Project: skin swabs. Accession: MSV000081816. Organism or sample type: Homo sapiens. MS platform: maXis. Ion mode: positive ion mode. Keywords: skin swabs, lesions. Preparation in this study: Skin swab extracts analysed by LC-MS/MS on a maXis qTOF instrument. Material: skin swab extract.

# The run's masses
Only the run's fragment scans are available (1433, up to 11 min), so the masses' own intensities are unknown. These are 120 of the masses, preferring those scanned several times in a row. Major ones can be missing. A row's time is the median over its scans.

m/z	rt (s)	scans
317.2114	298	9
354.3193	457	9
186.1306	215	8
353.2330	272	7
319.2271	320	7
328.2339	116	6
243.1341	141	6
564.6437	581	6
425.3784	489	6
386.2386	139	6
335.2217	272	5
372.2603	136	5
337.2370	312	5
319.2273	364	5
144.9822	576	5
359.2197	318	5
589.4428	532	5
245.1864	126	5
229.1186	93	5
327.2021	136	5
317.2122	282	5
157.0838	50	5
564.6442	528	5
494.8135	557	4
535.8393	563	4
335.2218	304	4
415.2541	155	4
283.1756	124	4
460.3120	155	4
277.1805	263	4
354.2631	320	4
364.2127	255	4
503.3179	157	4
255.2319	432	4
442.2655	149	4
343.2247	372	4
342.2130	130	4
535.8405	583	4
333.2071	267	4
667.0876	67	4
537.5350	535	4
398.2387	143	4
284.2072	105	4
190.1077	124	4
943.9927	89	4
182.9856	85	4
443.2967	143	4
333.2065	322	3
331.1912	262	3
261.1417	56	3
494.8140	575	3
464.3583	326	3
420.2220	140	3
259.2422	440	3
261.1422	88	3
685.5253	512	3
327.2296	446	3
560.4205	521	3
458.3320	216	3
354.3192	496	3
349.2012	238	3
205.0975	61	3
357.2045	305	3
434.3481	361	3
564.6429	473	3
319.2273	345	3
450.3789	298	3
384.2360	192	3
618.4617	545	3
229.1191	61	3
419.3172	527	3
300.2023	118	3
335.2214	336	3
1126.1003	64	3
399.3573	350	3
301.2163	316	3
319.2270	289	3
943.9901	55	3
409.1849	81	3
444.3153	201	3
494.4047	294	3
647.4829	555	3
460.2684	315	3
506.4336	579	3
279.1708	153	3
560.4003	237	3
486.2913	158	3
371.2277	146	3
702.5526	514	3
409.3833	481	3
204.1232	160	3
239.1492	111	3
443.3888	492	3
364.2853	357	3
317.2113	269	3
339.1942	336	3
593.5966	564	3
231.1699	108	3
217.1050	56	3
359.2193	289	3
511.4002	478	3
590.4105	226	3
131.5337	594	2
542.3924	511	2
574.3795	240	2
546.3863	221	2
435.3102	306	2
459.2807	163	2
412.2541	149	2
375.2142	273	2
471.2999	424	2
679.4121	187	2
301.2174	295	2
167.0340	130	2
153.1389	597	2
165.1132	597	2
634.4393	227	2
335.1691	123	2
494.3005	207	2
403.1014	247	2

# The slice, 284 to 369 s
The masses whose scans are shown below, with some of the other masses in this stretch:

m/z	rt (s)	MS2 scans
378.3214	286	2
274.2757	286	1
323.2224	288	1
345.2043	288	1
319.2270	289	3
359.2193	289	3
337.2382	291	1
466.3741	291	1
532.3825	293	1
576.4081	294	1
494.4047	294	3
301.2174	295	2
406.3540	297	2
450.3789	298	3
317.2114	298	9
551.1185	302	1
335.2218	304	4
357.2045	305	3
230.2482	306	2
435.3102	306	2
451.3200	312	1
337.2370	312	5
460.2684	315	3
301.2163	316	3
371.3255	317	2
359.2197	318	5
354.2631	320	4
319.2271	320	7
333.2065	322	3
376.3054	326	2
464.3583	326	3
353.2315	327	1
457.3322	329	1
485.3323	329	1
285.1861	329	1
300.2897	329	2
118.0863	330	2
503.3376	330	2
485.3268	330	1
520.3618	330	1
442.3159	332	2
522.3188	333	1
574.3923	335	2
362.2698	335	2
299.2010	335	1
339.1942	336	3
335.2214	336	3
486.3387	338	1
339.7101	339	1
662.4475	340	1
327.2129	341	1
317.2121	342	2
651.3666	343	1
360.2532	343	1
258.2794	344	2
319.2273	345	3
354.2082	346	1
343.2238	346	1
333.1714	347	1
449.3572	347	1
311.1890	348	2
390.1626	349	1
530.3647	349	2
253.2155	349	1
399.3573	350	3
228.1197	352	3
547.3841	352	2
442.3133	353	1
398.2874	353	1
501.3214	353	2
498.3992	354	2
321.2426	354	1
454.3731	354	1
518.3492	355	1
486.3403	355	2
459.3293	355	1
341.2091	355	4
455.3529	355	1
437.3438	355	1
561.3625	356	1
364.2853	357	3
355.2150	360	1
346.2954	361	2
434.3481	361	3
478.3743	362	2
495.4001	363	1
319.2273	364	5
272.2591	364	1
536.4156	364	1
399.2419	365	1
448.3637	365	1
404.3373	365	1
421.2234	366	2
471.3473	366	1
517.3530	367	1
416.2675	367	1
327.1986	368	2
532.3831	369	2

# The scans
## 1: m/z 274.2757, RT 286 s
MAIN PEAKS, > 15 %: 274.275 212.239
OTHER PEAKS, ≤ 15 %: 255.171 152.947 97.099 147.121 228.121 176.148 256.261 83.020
Tentative composition C16H36NO2+. This scan alone may not settle the call.

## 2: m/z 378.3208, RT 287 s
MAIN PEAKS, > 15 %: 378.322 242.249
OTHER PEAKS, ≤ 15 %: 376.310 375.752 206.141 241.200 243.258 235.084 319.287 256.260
Formula candidates: C20H44NO5+, score 0.24.

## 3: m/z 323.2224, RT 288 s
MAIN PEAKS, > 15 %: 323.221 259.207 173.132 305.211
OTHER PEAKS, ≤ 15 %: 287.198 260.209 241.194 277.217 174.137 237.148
Tentative composition C19H31O4+. (p = 0.79).
Annotated peaks: 173.132 = C13H17+; 237.148 = C14H21O3+ loss of C5H10O; 241.194 = C18H25+; 259.207 = C18H27O+ loss of CH2O2 + H2O; 277.217 = C18H29O2+ loss of CH2O2; 287.198 = C19H27O2+ loss of 2 H2O; 305.211 = C19H29O3+ loss of H2O; 323.221 = precursor

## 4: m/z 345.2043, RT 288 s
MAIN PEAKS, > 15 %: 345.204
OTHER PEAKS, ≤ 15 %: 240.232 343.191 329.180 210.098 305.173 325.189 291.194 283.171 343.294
Tentative composition C19H30NaO4+. This ion alone may not settle the call.

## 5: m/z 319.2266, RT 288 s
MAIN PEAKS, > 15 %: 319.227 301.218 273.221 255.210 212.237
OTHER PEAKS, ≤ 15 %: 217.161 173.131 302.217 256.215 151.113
C20H31O3+; most likely C20H30O3 as [M+H]+. No structure assigned. (p = 0.79).
Annotated peaks: 151.113 = C10H15O+; 173.131 = C13H17+; 255.210 = C19H27+ loss of CH2O2 + H2O; 273.221 = C19H29O+ loss of CH2O2; 301.218 = C20H29O2+ loss of H2O; 319.227 = precursor

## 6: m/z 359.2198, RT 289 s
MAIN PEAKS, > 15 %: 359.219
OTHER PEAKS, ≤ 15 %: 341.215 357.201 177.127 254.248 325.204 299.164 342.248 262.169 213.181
Tentative composition C20H32NaO4+. This scan alone may not settle the call.

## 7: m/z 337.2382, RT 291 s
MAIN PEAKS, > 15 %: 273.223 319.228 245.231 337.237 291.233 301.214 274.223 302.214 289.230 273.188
C20H33O4+; most likely C20H32O4 as [M+H]+. No structure assigned.

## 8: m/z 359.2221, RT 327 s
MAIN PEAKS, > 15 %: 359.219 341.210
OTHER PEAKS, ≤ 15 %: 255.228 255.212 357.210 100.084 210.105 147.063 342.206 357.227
Composition C20H32NaO4+; not identified further. This ion alone may not settle the call. (p = 0.94).
Annotated peaks: 255.212 = C19H27+; 341.210 = C20H30NaO3+ loss of H2O; 359.219 = precursor

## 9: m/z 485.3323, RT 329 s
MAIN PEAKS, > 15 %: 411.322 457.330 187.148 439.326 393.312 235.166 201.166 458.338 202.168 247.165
Mass differences fit CH2O2 to 439.326.

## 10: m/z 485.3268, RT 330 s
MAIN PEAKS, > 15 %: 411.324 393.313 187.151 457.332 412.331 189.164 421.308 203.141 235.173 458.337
Composition C30H45O5+; not identified further. (p = 0.95).
Annotated peaks: 189.164 = C14H21+; 203.141 = C14H19O+; 393.313 = C28H41O+ loss of C2H4O4; 411.324 = C28H43O2+ loss of C2H2O3; 421.308 = C29H41O2+ loss of CH2O2 + H2O; 457.332 = C29H45O4+ loss of CO

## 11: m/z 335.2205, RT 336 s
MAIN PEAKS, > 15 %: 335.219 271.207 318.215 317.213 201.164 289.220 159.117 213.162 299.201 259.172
Composition C20H31O4+; not identified further. (p = 0.99).
Annotated peaks: 159.117 = C12H15+; 201.164 = C15H21+; 213.162 = C16H21+; 271.207 = C19H27O+ loss of CH2O2 + H2O; 299.201 = C20H27O2+ loss of 2 H2O; 317.213 = C20H29O3+ loss of H2O; 335.219 = precursor

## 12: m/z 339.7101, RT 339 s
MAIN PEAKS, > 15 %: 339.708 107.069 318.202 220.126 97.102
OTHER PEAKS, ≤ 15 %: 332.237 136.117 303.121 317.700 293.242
Low-mass fragments fit 107.069 C4H11O3+, 97.102 C7H13+.

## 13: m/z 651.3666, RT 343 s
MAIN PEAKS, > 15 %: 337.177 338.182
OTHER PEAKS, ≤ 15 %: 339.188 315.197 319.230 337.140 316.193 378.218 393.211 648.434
Composition C40H52NaO6+; not identified further. (p = 0.98). Likely class: Prenol lipids.
Annotated peaks: 315.197 = C20H27O3+

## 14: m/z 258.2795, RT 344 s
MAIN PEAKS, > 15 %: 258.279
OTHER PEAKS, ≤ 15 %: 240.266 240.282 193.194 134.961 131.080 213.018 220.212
Tentative composition C16H36NO+.

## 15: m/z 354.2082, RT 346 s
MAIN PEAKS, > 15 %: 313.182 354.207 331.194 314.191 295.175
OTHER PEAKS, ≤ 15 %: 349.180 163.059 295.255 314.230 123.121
Tentative composition C20H29NNaO3+. This ion alone may not settle the call. (p = 0.67).
Annotated peaks: 313.182 = C20H25O3+; 354.207 = precursor

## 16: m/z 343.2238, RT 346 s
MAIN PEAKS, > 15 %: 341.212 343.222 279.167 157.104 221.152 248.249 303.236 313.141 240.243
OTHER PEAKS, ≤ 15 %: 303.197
Tentative composition C20H32NaO3+. This ion alone may not settle the call.

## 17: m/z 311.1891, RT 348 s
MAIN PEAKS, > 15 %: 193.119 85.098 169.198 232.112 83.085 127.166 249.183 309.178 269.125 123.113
Low-mass fragments fit 83.085 C6H11+.

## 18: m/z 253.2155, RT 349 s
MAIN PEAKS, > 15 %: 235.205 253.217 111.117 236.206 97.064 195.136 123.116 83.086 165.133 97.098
C16H29O2+; most likely C16H28O2 as [M+H]+. No structure assigned. (p = 0.89).
Annotated peaks: 83.086 = C6H11+; 97.064 = C6H9O+; 111.117 = C8H15+; 123.116 = C9H15+; 195.136 = C12H19O2+ loss of C4H10; 235.205 = C16H27O+ loss of H2O; 253.217 = precursor

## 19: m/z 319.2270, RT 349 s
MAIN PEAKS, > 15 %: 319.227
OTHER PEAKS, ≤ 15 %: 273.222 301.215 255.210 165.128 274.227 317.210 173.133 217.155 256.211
Composition C20H31O3+; not identified further. (p = 1.00).
Annotated peaks: 165.128 = C11H17O+; 173.133 = C13H17+; 255.210 = C19H27+ loss of CH2O2 + H2O; 273.222 = C19H29O+ loss of CH2O2; 301.215 = C20H29O2+ loss of H2O; 319.227 = precursor

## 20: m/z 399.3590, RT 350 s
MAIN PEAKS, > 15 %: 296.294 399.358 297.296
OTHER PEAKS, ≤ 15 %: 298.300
[M+H]+ of C23H46N2O3; probably pendecamaine, CCCCCCCCCCCCCCCC(=O)NCCC[N+](C)(C)CC(=O)[O-] or a near isomer. (p = 0.80). Likely class: Carboxylic acids and derivatives.
Annotated peaks: 296.294 = C19H38NO+; 399.358 = precursor

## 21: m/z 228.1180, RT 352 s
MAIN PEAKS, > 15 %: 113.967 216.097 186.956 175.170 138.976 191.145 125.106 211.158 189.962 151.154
Tentative composition C9H19NNaO4+. This ion alone may not settle the call.

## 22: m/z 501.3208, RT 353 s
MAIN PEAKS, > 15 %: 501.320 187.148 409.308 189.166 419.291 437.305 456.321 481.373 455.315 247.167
Composition C30H45O6+; not identified further. (p = 0.97).
Annotated peaks: 187.148 = C14H19+; 189.166 = C14H21+; 247.167 = C16H23O2+; 409.308 = C28H41O2+ loss of C2H4O4; 419.291 = C29H39O2+; 437.305 = C29H41O3+ loss of CH2O2 + H2O; 455.315 = C29H43O4+ loss of CH2O2; 501.320 = precursor

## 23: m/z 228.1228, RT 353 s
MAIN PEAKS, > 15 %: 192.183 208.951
Tentative composition C9H19NNaO4+. This ion alone may not settle the call.

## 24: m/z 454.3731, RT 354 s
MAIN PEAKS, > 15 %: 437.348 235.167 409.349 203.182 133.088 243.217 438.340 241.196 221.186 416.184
Mass differences fit NH3 to 437.348, CH3NO to 409.349.

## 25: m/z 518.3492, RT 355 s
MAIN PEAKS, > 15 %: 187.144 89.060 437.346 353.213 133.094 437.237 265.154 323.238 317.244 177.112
Tentative composition C30H48NO6+. This ion alone may not settle the call.

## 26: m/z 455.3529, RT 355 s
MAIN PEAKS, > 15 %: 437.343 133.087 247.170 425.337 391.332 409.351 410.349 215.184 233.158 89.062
Composition C30H47O3+; not identified further.

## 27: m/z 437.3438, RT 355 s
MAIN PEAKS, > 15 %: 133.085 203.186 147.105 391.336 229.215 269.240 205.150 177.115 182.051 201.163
Tentative composition C30H45O2+. This scan alone may not settle the call. Much of the strong signal is not assigned to this ion.

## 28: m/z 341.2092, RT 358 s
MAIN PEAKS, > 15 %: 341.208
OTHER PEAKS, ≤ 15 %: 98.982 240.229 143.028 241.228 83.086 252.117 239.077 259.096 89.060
Tentative composition C20H30NaO3+. This scan alone may not settle the call.

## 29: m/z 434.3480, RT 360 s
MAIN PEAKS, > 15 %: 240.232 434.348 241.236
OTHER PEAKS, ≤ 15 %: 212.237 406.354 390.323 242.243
C23H48NO6+; most likely C23H47NO6 as [M+H]+. No structure assigned. (p = 0.84).
Ranked candidates for C23H47NO6 [M+H]+: CCCCCCCCCCCCN(C=O)CCOCCOCCOCCOCCO (in silico) (23%); not listed (77%)
Annotated peaks: 212.237 = C14H30N+; 240.232 = C15H30NO+; 434.348 = precursor

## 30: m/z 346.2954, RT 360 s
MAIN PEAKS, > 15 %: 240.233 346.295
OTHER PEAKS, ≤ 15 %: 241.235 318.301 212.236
C19H40NO4+; most likely C19H39NO4 as [M+H]+. No structure assigned. (p = 0.82).
Ranked candidates for C19H39NO4 [M+H]+: CCCCCCCCCCCCN(C=O)CCOCCOCCO (in silico) (15%); not listed (85%)
Annotated peaks: 212.236 = C14H30N+; 240.233 = C15H30NO+; 318.301 = C18H40NO3+ loss of CO; 346.295 = precursor

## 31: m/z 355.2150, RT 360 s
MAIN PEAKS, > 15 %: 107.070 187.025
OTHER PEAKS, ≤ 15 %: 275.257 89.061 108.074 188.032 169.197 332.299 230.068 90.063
[M+H]+ of C16H34O6S; probably 2-(2-dodecoxyethoxy)ethyl hydrogen sulfate, CCCCCCCCCCCCOCCOCCOS(=O)(=O)O or a near isomer. (p = 0.73).
Annotated peaks: 89.061 = C4H9O2+; 107.070 = C4H11O3+; 169.197 = C12H25+; 275.257 = C16H35O3+ loss of SO3

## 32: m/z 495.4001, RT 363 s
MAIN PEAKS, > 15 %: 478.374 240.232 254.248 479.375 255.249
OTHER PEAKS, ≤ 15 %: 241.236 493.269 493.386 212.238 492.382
Mass differences fit NH3 to 478.374.

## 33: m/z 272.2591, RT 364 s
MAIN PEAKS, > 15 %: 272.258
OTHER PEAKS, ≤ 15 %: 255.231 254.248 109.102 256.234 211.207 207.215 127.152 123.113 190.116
Tentatively Myristoyl Ethanolamide, CCCCCCCCCCCCCC(=O)NCCO or a related isomer (C16H33NO2, [M+H]+). (p = 0.53).
Ranked candidates for C16H33NO2 [M+H]+: Myristoyl Ethanolamide, CCCCCCCCCCCCCC(=O)NCCO (38%); N-(3-hydroxypropyl)tridecanamide, CCCCCCCCCCCCC(=O)NCCCO (4%); not listed (58%)
Annotated peaks: 109.102 = C8H13+; 211.207 = C14H27O+ loss of C2H7NO; 254.248 = C16H32NO+ loss of H2O; 255.231 = C16H31O2+ loss of NH3; 272.258 = precursor

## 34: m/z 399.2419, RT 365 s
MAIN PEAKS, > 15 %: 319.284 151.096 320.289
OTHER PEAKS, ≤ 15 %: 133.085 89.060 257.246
Tentatively 2-[2-(2-dodecoxyethoxy)ethoxy]ethyl hydrogen sulfate, CCCCCCCCCCCCOCCOCCOCCOS(=O)(=O)O or a related isomer (C18H38O7S, [M+H]+). (p = 0.56). Likely class: Organic sulfuric acids and derivatives.
Annotated peaks: 89.060 = C4H9O2+; 133.085 = C6H13O3+; 151.096 = C6H15O4+; 319.284 = C18H39O4+ loss of SO3

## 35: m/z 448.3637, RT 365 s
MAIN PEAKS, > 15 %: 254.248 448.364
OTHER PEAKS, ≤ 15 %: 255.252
Formula candidates: C24H50NO6+, score 0.49.

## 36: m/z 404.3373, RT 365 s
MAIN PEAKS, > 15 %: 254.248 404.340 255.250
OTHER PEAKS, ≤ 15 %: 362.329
C22H46NO5+; most likely C22H45NO5 as [M+H]+. No structure assigned. (p = 0.81).
Ranked candidates for C22H45NO5 [M+H]+: CCCCCCCCCCCCN(CCOCCOCCOCCO)C(C)=O (in silico) (16%); not listed (84%)
Annotated peaks: 254.248 = C16H32NO+; 404.340 = precursor

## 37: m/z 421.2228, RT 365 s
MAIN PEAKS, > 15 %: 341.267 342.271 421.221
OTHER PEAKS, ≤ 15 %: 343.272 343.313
Comes out with scan 34, and the two masses fit one molecule, C18H38O7S, as [M+H]+ there and [M+Na]+ here. [M+Na]+ of C18H38O7S; probably 2-[2-(2-dodecoxyethoxy)ethoxy]ethyl hydrogen sulfate, CCCCCCCCCCCCOCCOCCOCCOS(=O)(=O)O or a near isomer. (p = 0.73).
Annotated peaks: 341.267 = C18H38NaO4+ loss of SO3; 421.221 = precursor

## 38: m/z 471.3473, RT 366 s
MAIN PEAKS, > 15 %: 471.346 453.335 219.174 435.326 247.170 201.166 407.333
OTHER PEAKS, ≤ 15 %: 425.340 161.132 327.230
Composition C30H47O4+; not identified further. (p = 1.00).
Annotated peaks: 161.132 = C12H17+; 201.166 = C15H21+; 219.174 = C15H23O+; 247.170 = C16H23O2+; 327.230 = C22H31O2+; 407.333 = C29H43O+ loss of CH2O2 + H2O; 425.340 = C29H45O2+ loss of CH2O2; 435.326 = C30H43O2+ loss of 2 H2O; 453.335 = C30H45O3+ loss of H2O; 471.346 = precursor

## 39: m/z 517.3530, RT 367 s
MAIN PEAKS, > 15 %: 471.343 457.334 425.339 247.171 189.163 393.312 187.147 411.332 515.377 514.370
C31H49O6+; most likely C31H48O6 as [M+H]+. No structure assigned. (p = 0.75).
Ranked candidates for C31H48O6 [M+H]+: COC(=O)C12CCC(C)(C)CC1C1=CCC3C(C)(CC(=O)O)C(C(C)(C)C(=O)O)CCC3(C)C1(C)CC2 (5%); C=C(C)C1CCC2(C(=O)OC)CCC3(C)C(CCC4C(C)(CC(=O)O)C(C(C)(C)C(=O)O)CCC43C)C12 (5%); COC(=O)C(C)(C)C1CCC2(C)C(CC=C3C4CC(C)(C)CCC4(C(=O)O)CCC32C)C1(C)CC(=O)O (in silico) (5%); phytolaccagenic acid, COC(=O)C1(C)CCC2(C(=O)O)CCC3(C)C(=CCC4C5(C)CCC(O)C(C)(CO)C5CCC43C)C2C1 (5%); not listed (80%)
Annotated peaks: 187.147 = C14H19+; 189.163 = C14H21+; 247.171 = C16H23O2+; 393.312 = C28H41O+; 425.339 = C29H45O2+ loss of C2H4O4; 457.334 = C29H45O4+ loss of C2H4O2; 471.343 = C30H47O4+ loss of CH2O2

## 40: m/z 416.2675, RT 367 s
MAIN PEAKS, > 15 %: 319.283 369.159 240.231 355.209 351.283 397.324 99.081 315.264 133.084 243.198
Comes out with scan 37, and the two masses fit one molecule, C18H38O7S, as [M+Na]+ there and [M+NH4]+ here. That would make the ion C18H42NO7S+.

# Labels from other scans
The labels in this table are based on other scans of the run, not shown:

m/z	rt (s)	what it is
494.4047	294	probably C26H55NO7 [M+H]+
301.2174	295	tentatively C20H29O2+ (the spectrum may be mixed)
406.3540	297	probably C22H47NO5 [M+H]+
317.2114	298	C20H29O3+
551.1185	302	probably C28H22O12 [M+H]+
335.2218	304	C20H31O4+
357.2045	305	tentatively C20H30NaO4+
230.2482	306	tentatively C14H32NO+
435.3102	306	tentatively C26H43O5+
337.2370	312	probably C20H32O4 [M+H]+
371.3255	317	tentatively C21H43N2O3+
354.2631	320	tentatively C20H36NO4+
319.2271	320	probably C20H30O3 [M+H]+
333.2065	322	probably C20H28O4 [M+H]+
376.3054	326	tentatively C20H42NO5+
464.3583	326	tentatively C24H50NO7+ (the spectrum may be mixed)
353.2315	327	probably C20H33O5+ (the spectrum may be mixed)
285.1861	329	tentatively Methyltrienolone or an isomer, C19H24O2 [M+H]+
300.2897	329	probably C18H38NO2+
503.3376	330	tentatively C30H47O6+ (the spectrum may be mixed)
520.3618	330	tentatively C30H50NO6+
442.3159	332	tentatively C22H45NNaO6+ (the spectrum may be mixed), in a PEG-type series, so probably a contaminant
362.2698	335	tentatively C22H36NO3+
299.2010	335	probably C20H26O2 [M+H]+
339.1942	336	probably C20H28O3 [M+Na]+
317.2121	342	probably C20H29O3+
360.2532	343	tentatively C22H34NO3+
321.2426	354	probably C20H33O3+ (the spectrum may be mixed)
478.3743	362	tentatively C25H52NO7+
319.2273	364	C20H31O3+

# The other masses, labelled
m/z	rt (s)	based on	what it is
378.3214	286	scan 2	unknown
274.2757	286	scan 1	tentatively C16H36NO2+
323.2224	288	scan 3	tentatively C19H31O4+
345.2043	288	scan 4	tentatively C19H30NaO4+
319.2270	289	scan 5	probably C20H30O3 [M+H]+
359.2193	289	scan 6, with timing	probably [M+Na]+ of the molecule that gives 337.2382 (C20H32O4)
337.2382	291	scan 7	probably C20H32O4 [M+H]+
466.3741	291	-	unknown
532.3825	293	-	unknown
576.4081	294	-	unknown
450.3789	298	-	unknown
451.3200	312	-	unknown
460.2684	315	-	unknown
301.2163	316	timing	probably [M+H-H2O]+ of the molecule that gives 319.2271 (C20H30O3)
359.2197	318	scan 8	probably C20H32NaO4+
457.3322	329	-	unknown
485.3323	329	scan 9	unknown
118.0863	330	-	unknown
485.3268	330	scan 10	C30H45O5+
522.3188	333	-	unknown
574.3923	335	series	probably a PEG-type polymer or detergent, one of a series 44.026 Da apart in neutral mass
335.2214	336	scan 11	C20H31O4+
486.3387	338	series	probably a PEG-type polymer or detergent, one of a series 44.026 Da apart in neutral mass
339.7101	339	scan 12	unknown
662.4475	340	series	probably a PEG-type polymer or detergent, one of a series 44.026 Da apart in neutral mass
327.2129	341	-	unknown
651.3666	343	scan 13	C40H52NaO6+
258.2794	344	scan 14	tentatively C16H36NO+
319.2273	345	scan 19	C20H31O3+
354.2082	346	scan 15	tentatively C20H29NNaO3+
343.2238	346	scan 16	tentatively C20H32NaO3+
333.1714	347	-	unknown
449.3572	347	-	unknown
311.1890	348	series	probably a PEG-type polymer or detergent, one of a series 44.026 Da apart in neutral mass
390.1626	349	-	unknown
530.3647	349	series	probably a PEG-type polymer or detergent, one of a series 44.026 Da apart in neutral mass
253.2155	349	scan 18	probably C16H28O2 [M+H]+
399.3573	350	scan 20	likely pendecamaine or an isomer, C23H46N2O3 [M+H]+, usually a lab contaminant
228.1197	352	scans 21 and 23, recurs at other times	tentatively C9H19NNaO4+ (perhaps background, or a peak's tail)
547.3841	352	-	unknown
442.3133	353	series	probably a PEG-type polymer or detergent, one of a series 44.026 Da apart in neutral mass
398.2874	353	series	probably a PEG-type polymer or detergent, one of a series 44.026 Da apart in neutral mass
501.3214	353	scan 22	C30H45O6+
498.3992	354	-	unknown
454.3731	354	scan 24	unknown
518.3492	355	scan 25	tentatively C30H48NO6+
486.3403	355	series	probably a PEG-type polymer or detergent, one of a series 44.026 Da apart in neutral mass
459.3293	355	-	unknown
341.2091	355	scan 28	tentatively C20H30NaO3+
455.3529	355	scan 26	probably C30H47O3+
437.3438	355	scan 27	tentatively C30H45O2+ (the spectrum may be mixed)
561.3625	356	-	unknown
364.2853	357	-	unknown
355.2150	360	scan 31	likely 2-(2-dodecoxyethoxy)ethyl hydrogen sulfate or an isomer, C16H34O6S [M+H]+, usually a lab contaminant
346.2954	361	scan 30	probably C19H39NO4 [M+H]+
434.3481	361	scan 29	probably C23H47NO6 [M+H]+
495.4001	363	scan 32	unknown
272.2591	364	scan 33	tentatively Myristoyl Ethanolamide or an isomer, C16H33NO2 [M+H]+
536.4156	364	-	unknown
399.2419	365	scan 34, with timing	probably [M+H]+ of the molecule that gives 421.2234 (C18H38O7S), usually a lab contaminant
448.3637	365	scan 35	unknown
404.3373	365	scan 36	probably C22H45NO5 [M+H]+
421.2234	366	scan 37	likely 2-[2-(2-dodecoxyethoxy)ethoxy]ethyl hydrogen sulfate or an isomer, C18H38O7S [M+Na]+, usually a lab contaminant
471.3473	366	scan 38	C30H47O4+
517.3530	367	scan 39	probably C31H48O6 [M+H]+
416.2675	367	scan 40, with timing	probably [M+NH4]+ of the molecule that gives 421.2234 (C18H38O7S), usually a lab contaminant
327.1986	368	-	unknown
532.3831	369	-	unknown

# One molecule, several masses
- At 291 s, 2 masses probably come from one molecule, C20H32O4: 337.2382 [M+H]+ and 359.2193 [M+Na]+.
- At 320 s, 2 masses probably come from one molecule, C20H30O3: 319.2271 [M+H]+ and 301.2163 [M+H-H2O]+.
- At 366 s, 3 masses probably come from one molecule, likely 2-[2-(2-dodecoxyethoxy)ethoxy]ethyl hydrogen sulfate or an isomer (C18H38O7S), usually a lab contaminant: 421.2234 [M+Na]+, 399.2419 [M+H]+ and 416.2675 [M+NH4]+.